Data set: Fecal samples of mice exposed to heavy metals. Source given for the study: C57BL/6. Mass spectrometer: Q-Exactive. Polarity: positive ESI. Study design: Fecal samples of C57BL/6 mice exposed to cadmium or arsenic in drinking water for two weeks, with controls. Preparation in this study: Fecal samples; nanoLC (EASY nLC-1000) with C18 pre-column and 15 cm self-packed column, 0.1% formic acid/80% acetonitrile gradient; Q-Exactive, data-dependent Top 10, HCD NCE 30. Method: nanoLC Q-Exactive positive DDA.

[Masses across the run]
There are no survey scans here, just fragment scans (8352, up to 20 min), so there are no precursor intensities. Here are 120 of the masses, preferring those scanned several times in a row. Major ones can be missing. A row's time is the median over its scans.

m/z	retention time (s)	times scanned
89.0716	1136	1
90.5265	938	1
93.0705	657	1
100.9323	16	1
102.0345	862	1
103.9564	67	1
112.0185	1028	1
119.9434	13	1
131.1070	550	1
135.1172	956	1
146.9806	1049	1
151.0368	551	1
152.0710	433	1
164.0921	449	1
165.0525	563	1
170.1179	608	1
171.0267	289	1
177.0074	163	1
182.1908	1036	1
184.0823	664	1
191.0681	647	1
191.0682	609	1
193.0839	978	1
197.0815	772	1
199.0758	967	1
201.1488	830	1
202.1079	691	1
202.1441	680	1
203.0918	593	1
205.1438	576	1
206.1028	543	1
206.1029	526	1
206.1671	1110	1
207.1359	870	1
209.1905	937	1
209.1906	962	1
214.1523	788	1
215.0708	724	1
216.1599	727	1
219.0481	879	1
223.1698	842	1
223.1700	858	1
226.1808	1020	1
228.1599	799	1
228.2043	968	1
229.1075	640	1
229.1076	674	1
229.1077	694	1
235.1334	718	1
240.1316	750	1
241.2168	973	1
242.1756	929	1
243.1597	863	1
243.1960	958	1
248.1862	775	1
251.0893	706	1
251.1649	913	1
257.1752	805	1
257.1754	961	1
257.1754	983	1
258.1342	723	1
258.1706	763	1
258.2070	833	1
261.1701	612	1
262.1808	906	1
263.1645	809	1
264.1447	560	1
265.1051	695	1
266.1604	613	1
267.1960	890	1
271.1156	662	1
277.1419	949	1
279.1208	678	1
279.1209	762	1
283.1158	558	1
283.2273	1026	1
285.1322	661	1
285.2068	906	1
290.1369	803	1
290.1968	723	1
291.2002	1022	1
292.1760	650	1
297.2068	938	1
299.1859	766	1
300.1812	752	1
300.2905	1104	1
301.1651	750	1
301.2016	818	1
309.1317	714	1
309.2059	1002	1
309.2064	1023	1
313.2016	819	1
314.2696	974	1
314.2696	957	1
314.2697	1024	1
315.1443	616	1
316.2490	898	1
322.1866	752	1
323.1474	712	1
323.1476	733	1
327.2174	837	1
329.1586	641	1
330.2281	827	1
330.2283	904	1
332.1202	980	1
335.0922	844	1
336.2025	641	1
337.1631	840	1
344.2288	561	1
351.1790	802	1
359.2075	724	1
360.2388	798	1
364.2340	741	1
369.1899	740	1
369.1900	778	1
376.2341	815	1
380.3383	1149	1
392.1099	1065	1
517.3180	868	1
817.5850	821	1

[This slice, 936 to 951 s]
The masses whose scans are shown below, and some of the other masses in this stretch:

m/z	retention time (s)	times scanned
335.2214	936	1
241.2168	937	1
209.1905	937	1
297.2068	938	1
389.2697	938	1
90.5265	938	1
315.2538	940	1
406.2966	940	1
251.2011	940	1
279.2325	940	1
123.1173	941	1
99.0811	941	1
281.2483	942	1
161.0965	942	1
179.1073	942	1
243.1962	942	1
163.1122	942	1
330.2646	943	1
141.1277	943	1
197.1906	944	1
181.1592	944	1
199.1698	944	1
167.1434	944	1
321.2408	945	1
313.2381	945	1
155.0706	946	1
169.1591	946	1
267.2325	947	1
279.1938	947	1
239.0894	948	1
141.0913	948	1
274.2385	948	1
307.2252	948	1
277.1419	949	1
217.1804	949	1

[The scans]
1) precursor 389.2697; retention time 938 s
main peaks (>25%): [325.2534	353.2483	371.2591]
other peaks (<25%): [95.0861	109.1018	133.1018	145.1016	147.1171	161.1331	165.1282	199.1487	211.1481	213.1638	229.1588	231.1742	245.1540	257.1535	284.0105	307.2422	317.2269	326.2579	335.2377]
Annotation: Tentatively 3,12-Diketocholanic acid, CC(CCC(=O)O)C1CCC2C3CCC4CC(=O)CCC4(C)C3CC(=O)C12C (C24H36O4, [M+H]+). Confidence 0.66. Likely class: Steroids and steroid derivatives.
Fragment ions: m/z 371.2591 C24H35O3+; m/z 353.2483 C24H33O2+; m/z 335.2377 C24H31O+; m/z 325.2534 C23H33O+; m/z 165.1282 C11H17O+; m/z 147.1171 C11H15+; m/z 145.1016 C11H13+
Structure candidates for C24H36O4 [M+H]+, most likely first: 3,12-Diketocholanic acid, CC(CCC(=O)O)C1CCC2C3CCC4CC(=O)CCC4(C)C3CC(=O)C12C (66%); 3,7-Diketocholanic acid, CC(CCC(=O)O)C1CCC2C3C(=O)CC4CC(=O)CCC4(C)C3CCC12C (4%); none of these (30%)

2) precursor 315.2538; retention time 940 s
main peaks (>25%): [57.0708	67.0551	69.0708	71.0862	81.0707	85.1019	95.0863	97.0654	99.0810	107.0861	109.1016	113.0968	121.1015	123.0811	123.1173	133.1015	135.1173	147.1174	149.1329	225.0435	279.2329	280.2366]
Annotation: Ion C18H35O4+, likely [M+H]+ of C18H34O4; structure open. Confidence 0.78. Likely class: Fatty Acyls.
Fragment ions: m/z 279.2329 C18H31O2+; m/z 149.1329 C11H17+; m/z 147.1174 C11H15+; m/z 135.1173 C10H15+; m/z 133.1015 C10H13+; m/z 123.1173 C9H15+; m/z 121.1015 C9H13+; m/z 113.0968 C7H13O+; m/z 109.1016 C8H13+; m/z 107.0861 C8H11+; m/z 99.0810 C6H11O+; m/z 97.0654 C6H9O+; m/z 95.0863 C7H11+; m/z 85.1019 C6H13+; m/z 81.0707 C6H9+; m/z 71.0862 C5H11+; m/z 69.0708 C5H9+; m/z 67.0551 C5H7+; m/z 57.0708 C4H9+

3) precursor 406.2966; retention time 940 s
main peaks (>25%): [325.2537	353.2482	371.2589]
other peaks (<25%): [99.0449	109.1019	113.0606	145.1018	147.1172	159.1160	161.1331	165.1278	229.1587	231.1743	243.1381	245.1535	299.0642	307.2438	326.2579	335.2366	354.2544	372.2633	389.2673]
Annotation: Elutes with scan 1, and together they fit one molecule, C24H36O4, as [M+H]+ there and [M+NH4]+ here. That would make the ion C24H40NO4+.
Fragment ions: m/z 371.2589 C24H35O3+; m/z 353.2482 C24H33O2+; m/z 325.2537 C23H33O+; m/z 307.2438 C23H31+; m/z 165.1278 C11H17O+; m/z 147.1172 C11H15+; m/z 145.1018 C11H13+

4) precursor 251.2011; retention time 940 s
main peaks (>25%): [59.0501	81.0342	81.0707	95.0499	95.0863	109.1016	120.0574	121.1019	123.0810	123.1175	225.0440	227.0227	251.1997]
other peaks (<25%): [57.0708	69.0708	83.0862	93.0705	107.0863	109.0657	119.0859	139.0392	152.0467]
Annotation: Ion C16H27O2+, likely [M+H]+ of C16H26O2; structure open. Confidence 0.94.
Fragment ions: m/z 251.1997 precursor; m/z 123.1175 C9H15+; m/z 121.1019 C9H13+; m/z 120.0574 C8H8O+•; m/z 119.0859 C9H11+; m/z 109.1016 C8H13+; m/z 109.0657 C7H9O+; m/z 107.0863 C8H11+; m/z 95.0863 C7H11+; m/z 95.0499 C6H7O+; m/z 93.0705 C7H9+; m/z 83.0862 C6H11+; m/z 81.0707 C6H9+; m/z 81.0342 C5H5O+; m/z 69.0708 C5H9+; m/z 59.0501 C3H7O+; m/z 57.0708 C4H9+

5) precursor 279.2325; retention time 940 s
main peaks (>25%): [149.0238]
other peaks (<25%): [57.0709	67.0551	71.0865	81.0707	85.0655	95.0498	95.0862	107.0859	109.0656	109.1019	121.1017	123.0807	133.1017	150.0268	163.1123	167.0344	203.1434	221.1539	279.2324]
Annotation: Composition C18H31O2+; not identified further. Some main peaks are unassigned, so the spectrum may be mixed.

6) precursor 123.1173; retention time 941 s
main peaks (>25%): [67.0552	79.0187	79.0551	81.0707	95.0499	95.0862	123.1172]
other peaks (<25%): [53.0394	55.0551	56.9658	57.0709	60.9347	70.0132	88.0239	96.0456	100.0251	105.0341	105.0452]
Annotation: Composition C9H15+; not identified further. A better scan would help confirm this. Confidence 0.98.
Fragment ions: m/z 123.1172 precursor; m/z 95.0862 C7H11+; m/z 81.0707 C6H9+; m/z 79.0551 C6H7+; m/z 67.0552 C5H7+; m/z 55.0551 C4H7+

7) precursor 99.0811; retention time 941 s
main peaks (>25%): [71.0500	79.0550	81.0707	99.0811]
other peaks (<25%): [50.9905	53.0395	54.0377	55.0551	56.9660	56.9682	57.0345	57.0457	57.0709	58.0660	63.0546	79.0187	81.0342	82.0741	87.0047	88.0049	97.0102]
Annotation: Composition C6H11O+; not identified further. Confidence 0.92.
Fragment ions: m/z 99.0811 precursor; m/z 81.0707 C6H9+; m/z 71.0500 C4H7O+; m/z 57.0345 C3H5O+; m/z 55.0551 C4H7+; m/z 53.0395 C4H5+

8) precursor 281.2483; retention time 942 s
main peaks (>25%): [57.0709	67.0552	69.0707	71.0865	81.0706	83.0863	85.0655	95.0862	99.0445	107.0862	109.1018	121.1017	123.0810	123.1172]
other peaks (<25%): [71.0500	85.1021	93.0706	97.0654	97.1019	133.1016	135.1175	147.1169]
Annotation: Composition C18H33O2+; not identified further. Confidence 1.00.
Fragment ions: m/z 147.1169 C11H15+; m/z 135.1175 C10H15+; m/z 133.1016 C10H13+; m/z 123.1172 C9H15+; m/z 121.1017 C9H13+; m/z 109.1018 C8H13+; m/z 107.0862 C8H11+; m/z 99.0445 C5H7O2+; m/z 97.1019 C7H13+; m/z 97.0654 C6H9O+; m/z 95.0862 C7H11+; m/z 93.0706 C7H9+; m/z 85.1021 C6H13+; m/z 85.0655 C5H9O+; m/z 83.0863 C6H11+; m/z 81.0706 C6H9+; m/z 71.0865 C5H11+; m/z 71.0500 C4H7O+; m/z 69.0707 C5H9+; m/z 67.0552 C5H7+; m/z 57.0709 C4H9+

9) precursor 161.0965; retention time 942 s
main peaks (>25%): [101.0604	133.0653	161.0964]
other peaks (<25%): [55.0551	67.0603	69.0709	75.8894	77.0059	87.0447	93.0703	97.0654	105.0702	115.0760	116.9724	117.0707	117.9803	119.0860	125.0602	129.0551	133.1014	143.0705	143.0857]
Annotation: Composition C11H13O+; not identified further. Confidence 0.99.
Fragment ions: m/z 161.0964 precursor; m/z 143.0857 C11H11+; m/z 133.1014 C10H13+; m/z 133.0653 C9H9O+; m/z 119.0860 C9H11+; m/z 117.0707 C9H9+; m/z 105.0702 C8H9+; m/z 97.0654 C6H9O+; m/z 93.0703 C7H9+; m/z 69.0709 C5H9+; m/z 55.0551 C4H7+
Structure candidates for C11H14O2 [M+H-H2O]+, most likely first: 3-(4-ethylphenyl)propanoic Acid, CCc1ccc(CCC(=O)O)cc1 (11%); Ethyl 3-phenylpropionate, CCOC(=O)CCc1ccccc1 (4%); none of these (85%)

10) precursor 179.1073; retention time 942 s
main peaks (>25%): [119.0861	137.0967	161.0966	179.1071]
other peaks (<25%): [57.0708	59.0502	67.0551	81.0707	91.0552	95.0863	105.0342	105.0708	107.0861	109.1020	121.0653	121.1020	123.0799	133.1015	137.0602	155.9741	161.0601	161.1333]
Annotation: Composition C11H15O2+; not identified further. Confidence 1.00.
Fragment ions: m/z 179.1071 precursor; m/z 161.0966 C11H13O+; m/z 137.0967 C9H13O+; m/z 137.0602 C8H9O2+; m/z 133.1015 C10H13+; m/z 121.1020 C9H13+; m/z 121.0653 C8H9O+; m/z 119.0861 C9H11+; m/z 109.1020 C8H13+; m/z 107.0861 C8H11+; m/z 105.0708 C8H9+; m/z 105.0342 C7H5O+; m/z 95.0863 C7H11+; m/z 91.0552 C7H7+; m/z 81.0707 C6H9+; m/z 67.0551 C5H7+; m/z 59.0502 C3H7O+; m/z 57.0708 C4H9+

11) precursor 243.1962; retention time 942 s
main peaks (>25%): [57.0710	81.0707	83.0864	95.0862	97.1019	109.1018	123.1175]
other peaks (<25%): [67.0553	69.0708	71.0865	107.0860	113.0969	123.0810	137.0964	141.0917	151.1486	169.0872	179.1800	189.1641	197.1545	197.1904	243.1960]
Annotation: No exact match. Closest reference: 8-hydroxy-8-(3-octyloxiran-2-yl)octanoic acid, CCCCCCCCC1OC1C(O)CCCCCCC(=O)O ([M+H-H2O]+ 297.2424), shifted by -54.0470 (-C4H6). Ion formula C14H27O3+. Treat the relationship as a lead only.
Fragment ions: m/z 243.1960 precursor; m/z 197.1904 C13H25O+; m/z 189.1641 C14H21+; m/z 179.1800 C13H23+; m/z 151.1486 C11H19+; m/z 123.1175 C9H15+; m/z 109.1018 C8H13+; m/z 107.0860 C8H11+; m/z 97.1019 C7H13+; m/z 95.0862 C7H11+; m/z 83.0864 C6H11+; m/z 81.0707 C6H9+; m/z 71.0865 C5H11+; m/z 69.0708 C5H9+; m/z 67.0553 C5H7+; m/z 57.0710 C4H9+

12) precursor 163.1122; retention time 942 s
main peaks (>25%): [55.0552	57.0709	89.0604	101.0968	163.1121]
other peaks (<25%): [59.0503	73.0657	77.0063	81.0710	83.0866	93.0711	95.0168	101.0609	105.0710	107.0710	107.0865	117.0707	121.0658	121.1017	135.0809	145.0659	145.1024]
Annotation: Composition C11H15O+; not identified further.

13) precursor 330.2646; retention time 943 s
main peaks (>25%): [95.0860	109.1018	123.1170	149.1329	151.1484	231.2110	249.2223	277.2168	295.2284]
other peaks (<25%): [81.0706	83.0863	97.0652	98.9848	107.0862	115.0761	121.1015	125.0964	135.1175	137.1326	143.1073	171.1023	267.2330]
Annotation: Ion C18H36NO4+, likely [M+NH4]+ of C18H32O4; structure open. Confidence 0.96.
Fragment ions: m/z 295.2284 C18H31O3+; m/z 277.2168 C18H29O2+; m/z 267.2330 C17H31O2+; m/z 249.2223 C17H29O+; m/z 231.2110 C17H27+; m/z 171.1023 C9H15O3+; m/z 151.1484 C11H19+; m/z 149.1329 C11H17+; m/z 143.1073 C8H15O2+; m/z 137.1326 C10H17+; m/z 135.1175 C10H15+; m/z 125.0964 C8H13O+; m/z 123.1170 C9H15+; m/z 121.1015 C9H13+; m/z 115.0761 C6H11O2+; m/z 109.1018 C8H13+; m/z 107.0862 C8H11+; m/z 97.0652 C6H9O+; m/z 95.0860 C7H11+; m/z 83.0863 C6H11+; m/z 81.0706 C6H9+

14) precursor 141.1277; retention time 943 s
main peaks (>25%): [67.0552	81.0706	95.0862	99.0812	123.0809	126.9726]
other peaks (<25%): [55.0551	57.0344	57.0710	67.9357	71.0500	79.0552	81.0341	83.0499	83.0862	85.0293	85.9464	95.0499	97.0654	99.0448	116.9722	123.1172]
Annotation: Ion C9H17O+, likely [M+H]+ of C9H16O; structure open. Confidence 0.95.
Fragment ions: m/z 123.1172 C9H15+; m/z 99.0812 C6H11O+; m/z 97.0654 C6H9O+; m/z 95.0862 C7H11+; m/z 83.0862 C6H11+; m/z 83.0499 C5H7O+; m/z 81.0706 C6H9+; m/z 79.0552 C6H7+; m/z 71.0500 C4H7O+; m/z 67.0552 C5H7+; m/z 57.0710 C4H9+; m/z 57.0344 C3H5O+; m/z 55.0551 C4H7+

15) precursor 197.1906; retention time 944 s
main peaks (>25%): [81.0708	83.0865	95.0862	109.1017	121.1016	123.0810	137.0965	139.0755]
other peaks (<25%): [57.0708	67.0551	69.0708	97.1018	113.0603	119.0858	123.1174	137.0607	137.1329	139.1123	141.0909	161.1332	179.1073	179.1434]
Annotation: Ion C13H25O+, likely [M+H]+ of C13H24O; structure open. Confidence 0.91.
Fragment ions: m/z 139.1123 C9H15O+; m/z 137.1329 C10H17+; m/z 123.1174 C9H15+; m/z 109.1017 C8H13+; m/z 97.1018 C7H13+; m/z 95.0862 C7H11+; m/z 83.0865 C6H11+; m/z 81.0708 C6H9+; m/z 69.0708 C5H9+; m/z 67.0551 C5H7+; m/z 57.0708 C4H9+

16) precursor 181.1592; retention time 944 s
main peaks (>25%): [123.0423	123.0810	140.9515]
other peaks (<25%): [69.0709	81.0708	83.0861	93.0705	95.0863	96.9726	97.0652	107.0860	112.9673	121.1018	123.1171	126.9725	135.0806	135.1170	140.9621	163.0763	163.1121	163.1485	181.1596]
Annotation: Composition C12H21O+; not identified further. Confidence 1.00.
Fragment ions: m/z 181.1596 precursor; m/z 163.1485 C12H19+; m/z 135.1170 C10H15+; m/z 123.1171 C9H15+; m/z 121.1018 C9H13+; m/z 107.0860 C8H11+; m/z 95.0863 C7H11+; m/z 93.0705 C7H9+; m/z 81.0708 C6H9+; m/z 69.0709 C5H9+

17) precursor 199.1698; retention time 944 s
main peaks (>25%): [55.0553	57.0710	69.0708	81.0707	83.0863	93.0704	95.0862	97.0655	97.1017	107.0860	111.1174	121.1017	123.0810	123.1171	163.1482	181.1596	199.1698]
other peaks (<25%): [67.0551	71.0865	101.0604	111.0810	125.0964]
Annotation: Ion C12H23O2+, likely [M+H]+ of C12H22O2; structure open. Confidence 0.95.
Fragment ions: m/z 199.1698 precursor; m/z 181.1596 C12H21O+; m/z 163.1482 C12H19+; m/z 125.0964 C8H13O+; m/z 123.1171 C9H15+; m/z 121.1017 C9H13+; m/z 111.1174 C8H15+; m/z 111.0810 C7H11O+; m/z 107.0860 C8H11+; m/z 101.0604 C5H9O2+; m/z 97.1017 C7H13+; m/z 97.0655 C6H9O+; m/z 95.0862 C7H11+; m/z 93.0704 C7H9+; m/z 83.0863 C6H11+; m/z 81.0707 C6H9+; m/z 71.0865 C5H11+; m/z 69.0708 C5H9+; m/z 67.0551 C5H7+; m/z 57.0710 C4H9+; m/z 55.0553 C4H7+
Structure candidates for C12H22O2 [M+H]+, most likely first: 5-Dodecanolide, CCCCCCCC1CCCC(=O)O1 (6%); oct-7-enyl 2-methylpropanoate, C=CCCCCCCOC(=O)C(C)C (4%); none of these (90%)

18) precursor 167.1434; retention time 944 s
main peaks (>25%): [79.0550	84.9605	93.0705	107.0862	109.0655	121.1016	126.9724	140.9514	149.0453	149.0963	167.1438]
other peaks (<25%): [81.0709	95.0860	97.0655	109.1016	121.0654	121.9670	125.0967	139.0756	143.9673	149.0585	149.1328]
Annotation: Composition C11H19O+; not identified further.

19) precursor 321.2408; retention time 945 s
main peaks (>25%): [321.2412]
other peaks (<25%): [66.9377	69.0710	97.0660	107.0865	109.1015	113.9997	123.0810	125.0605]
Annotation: Best ion formula, uncertain: C18H34NaO3+. Another ion of the same compound would help confirm this. Confidence 0.85.
Fragment ions: m/z 321.2412 precursor; m/z 125.0605 C7H9O2+; m/z 109.1015 C8H13+; m/z 107.0865 C8H11+; m/z 97.0660 C6H9O+; m/z 69.0710 C5H9+

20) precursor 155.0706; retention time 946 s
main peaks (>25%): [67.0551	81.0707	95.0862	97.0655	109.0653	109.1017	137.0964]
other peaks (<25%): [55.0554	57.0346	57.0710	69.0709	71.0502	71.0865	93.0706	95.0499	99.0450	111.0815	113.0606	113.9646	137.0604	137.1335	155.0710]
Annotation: Composition C8H11O3+; not identified further. Confidence 1.00.
Fragment ions: m/z 155.0710 precursor; m/z 137.0604 C8H9O2+; m/z 113.0606 C6H9O2+; m/z 111.0815 C7H11O+; m/z 109.0653 C7H9O+; m/z 99.0450 C5H7O2+; m/z 97.0655 C6H9O+; m/z 95.0499 C6H7O+; m/z 93.0706 C7H9+; m/z 81.0707 C6H9+; m/z 71.0865 C5H11+; m/z 71.0502 C4H7O+; m/z 69.0709 C5H9+; m/z 67.0551 C5H7+; m/z 57.0710 C4H9+; m/z 57.0346 C3H5O+; m/z 55.0554 C4H7+

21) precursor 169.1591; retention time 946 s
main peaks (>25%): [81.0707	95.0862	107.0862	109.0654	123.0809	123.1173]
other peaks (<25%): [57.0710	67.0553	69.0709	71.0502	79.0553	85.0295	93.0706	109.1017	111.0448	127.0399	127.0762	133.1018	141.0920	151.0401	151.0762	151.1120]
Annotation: Ion C11H21O+, likely [M+H]+ of C11H20O; structure open.

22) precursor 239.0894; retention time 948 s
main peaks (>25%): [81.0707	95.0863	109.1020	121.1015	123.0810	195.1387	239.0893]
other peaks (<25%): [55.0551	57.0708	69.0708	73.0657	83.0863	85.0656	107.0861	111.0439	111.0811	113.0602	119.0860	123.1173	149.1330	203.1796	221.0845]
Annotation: Ion C10H16NaO5+, likely [M+Na]+ of C10H16O5; structure open. Confidence 0.75.
Fragment ions: m/z 239.0893 precursor; m/z 121.1015 C9H13+; m/z 119.0860 C9H11+; m/z 113.0602 C6H9O2+; m/z 111.0811 C7H11O+; m/z 111.0439 C6H7O2+; m/z 109.1020 C8H13+; m/z 107.0861 C8H11+; m/z 95.0863 C7H11+; m/z 85.0656 C5H9O+; m/z 83.0863 C6H11+; m/z 81.0707 C6H9+; m/z 73.0657 C4H9O+; m/z 69.0708 C5H9+; m/z 57.0708 C4H9+; m/z 55.0551 C4H7+

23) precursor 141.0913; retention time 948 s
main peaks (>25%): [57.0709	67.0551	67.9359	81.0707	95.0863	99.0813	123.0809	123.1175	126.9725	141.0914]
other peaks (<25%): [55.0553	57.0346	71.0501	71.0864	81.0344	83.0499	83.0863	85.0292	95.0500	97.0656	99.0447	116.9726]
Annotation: Ion C8H13O2+, likely [M+H]+ of C8H12O2; structure open. Confidence 0.80.
Fragment ions: m/z 141.0914 precursor; m/z 99.0813 C6H11O+; m/z 99.0447 C5H7O2+; m/z 97.0656 C6H9O+; m/z 95.0863 C7H11+; m/z 95.0500 C6H7O+; m/z 85.0292 C4H5O2+; m/z 83.0863 C6H11+; m/z 83.0499 C5H7O+; m/z 81.0707 C6H9+; m/z 81.0344 C5H5O+; m/z 71.0864 C5H11+; m/z 71.0501 C4H7O+; m/z 67.0551 C5H7+; m/z 57.0709 C4H9+; m/z 57.0346 C3H5O+; m/z 55.0553 C4H7+

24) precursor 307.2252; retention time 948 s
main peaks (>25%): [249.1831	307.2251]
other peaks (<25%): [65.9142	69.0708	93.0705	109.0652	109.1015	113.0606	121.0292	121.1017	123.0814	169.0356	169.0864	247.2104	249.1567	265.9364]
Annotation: Ion C17H32NaO3+, likely [M+Na]+ of C17H32O3; structure open. Confidence 0.73.
Fragment ions: m/z 307.2251 precursor; m/z 249.1831 C14H26NaO2+

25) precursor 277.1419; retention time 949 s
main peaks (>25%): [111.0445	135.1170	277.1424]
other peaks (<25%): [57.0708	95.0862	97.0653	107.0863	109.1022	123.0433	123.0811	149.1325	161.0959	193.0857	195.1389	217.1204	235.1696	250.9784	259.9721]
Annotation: Ion C14H22NaO4+, likely [M+Na]+ of C14H22O4; structure open. Confidence 0.85.
Fragment ions: m/z 277.1424 precursor; m/z 217.1204 C12H18NaO2+; m/z 195.1389 C12H19O2+; m/z 193.0857 C9H14NaO3+; m/z 149.1325 C11H17+; m/z 135.1170 C10H15+; m/z 123.0433 C5H8NaO2+; m/z 111.0445 C6H7O2+; m/z 109.1022 C8H13+; m/z 107.0863 C8H11+; m/z 97.0653 C6H9O+; m/z 95.0862 C7H11+; m/z 57.0708 C4H9+

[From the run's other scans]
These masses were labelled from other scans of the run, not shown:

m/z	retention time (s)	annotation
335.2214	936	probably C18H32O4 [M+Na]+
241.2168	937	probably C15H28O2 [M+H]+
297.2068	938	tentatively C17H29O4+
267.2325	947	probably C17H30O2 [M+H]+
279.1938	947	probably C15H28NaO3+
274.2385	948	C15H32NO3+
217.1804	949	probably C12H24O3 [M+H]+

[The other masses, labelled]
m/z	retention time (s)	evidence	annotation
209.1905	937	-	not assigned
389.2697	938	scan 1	tentatively 3,12-Diketocholanic acid, C24H36O4 [M+H]+
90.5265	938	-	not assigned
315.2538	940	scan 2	probably C18H34O4 [M+H]+
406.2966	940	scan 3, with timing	probably [M+NH4]+ of the molecule that gives 389.2697 (tentatively 3,12-Diketocholanic acid)
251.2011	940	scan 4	probably C16H26O2 [M+H]+
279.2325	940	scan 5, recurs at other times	probably C18H31O2+ (the spectrum may be mixed) (perhaps background, or a peak's tail)
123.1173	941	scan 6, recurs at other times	probably C9H15+ (perhaps background, or a peak's tail)
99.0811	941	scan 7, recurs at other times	C6H11O+ (perhaps background, or a peak's tail)
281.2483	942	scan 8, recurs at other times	C18H33O2+ (perhaps background, or a peak's tail)
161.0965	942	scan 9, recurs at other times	C11H13O+ (perhaps background, or a peak's tail)
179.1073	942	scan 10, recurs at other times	C11H15O2+ (perhaps background, or a peak's tail)
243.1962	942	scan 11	C14H27O3+
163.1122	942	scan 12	probably C11H15O+
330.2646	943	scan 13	probably C18H32O4 [M+NH4]+
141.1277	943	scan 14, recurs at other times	probably C9H16O [M+H]+ (perhaps background, or a peak's tail)
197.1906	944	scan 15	probably C13H24O [M+H]+
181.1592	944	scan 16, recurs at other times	C12H21O+ (perhaps background, or a peak's tail)
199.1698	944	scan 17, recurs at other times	probably C12H22O2 [M+H]+ (perhaps background, or a peak's tail)
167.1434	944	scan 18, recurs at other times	probably C11H19O+ (perhaps background, or a peak's tail)
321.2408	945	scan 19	tentatively C18H34NaO3+
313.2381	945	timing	probably [M+H]+ of the molecule that gives 330.2646 (C18H32O4)
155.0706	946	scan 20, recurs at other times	C8H11O3+ (perhaps background, or a peak's tail)
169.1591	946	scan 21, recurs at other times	probably C11H20O [M+H]+ (perhaps background, or a peak's tail)
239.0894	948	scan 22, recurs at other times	probably C10H16O5 [M+Na]+ (perhaps background, or a peak's tail)
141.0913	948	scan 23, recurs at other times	probably C8H12O2 [M+H]+ (perhaps background, or a peak's tail)
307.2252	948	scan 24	probably C17H32O3 [M+Na]+
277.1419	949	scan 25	probably C14H22O4 [M+Na]+

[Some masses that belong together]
- At 938 s, 2 masses probably come from one molecule, tentatively 3,12-Diketocholanic acid (C24H36O4): 389.2697 [M+H]+ and 406.2966 [M+NH4]+.
- At 943 s, 2 masses probably come from one molecule, C18H32O4: 330.2646 [M+NH4]+ and 313.2381 [M+H]+.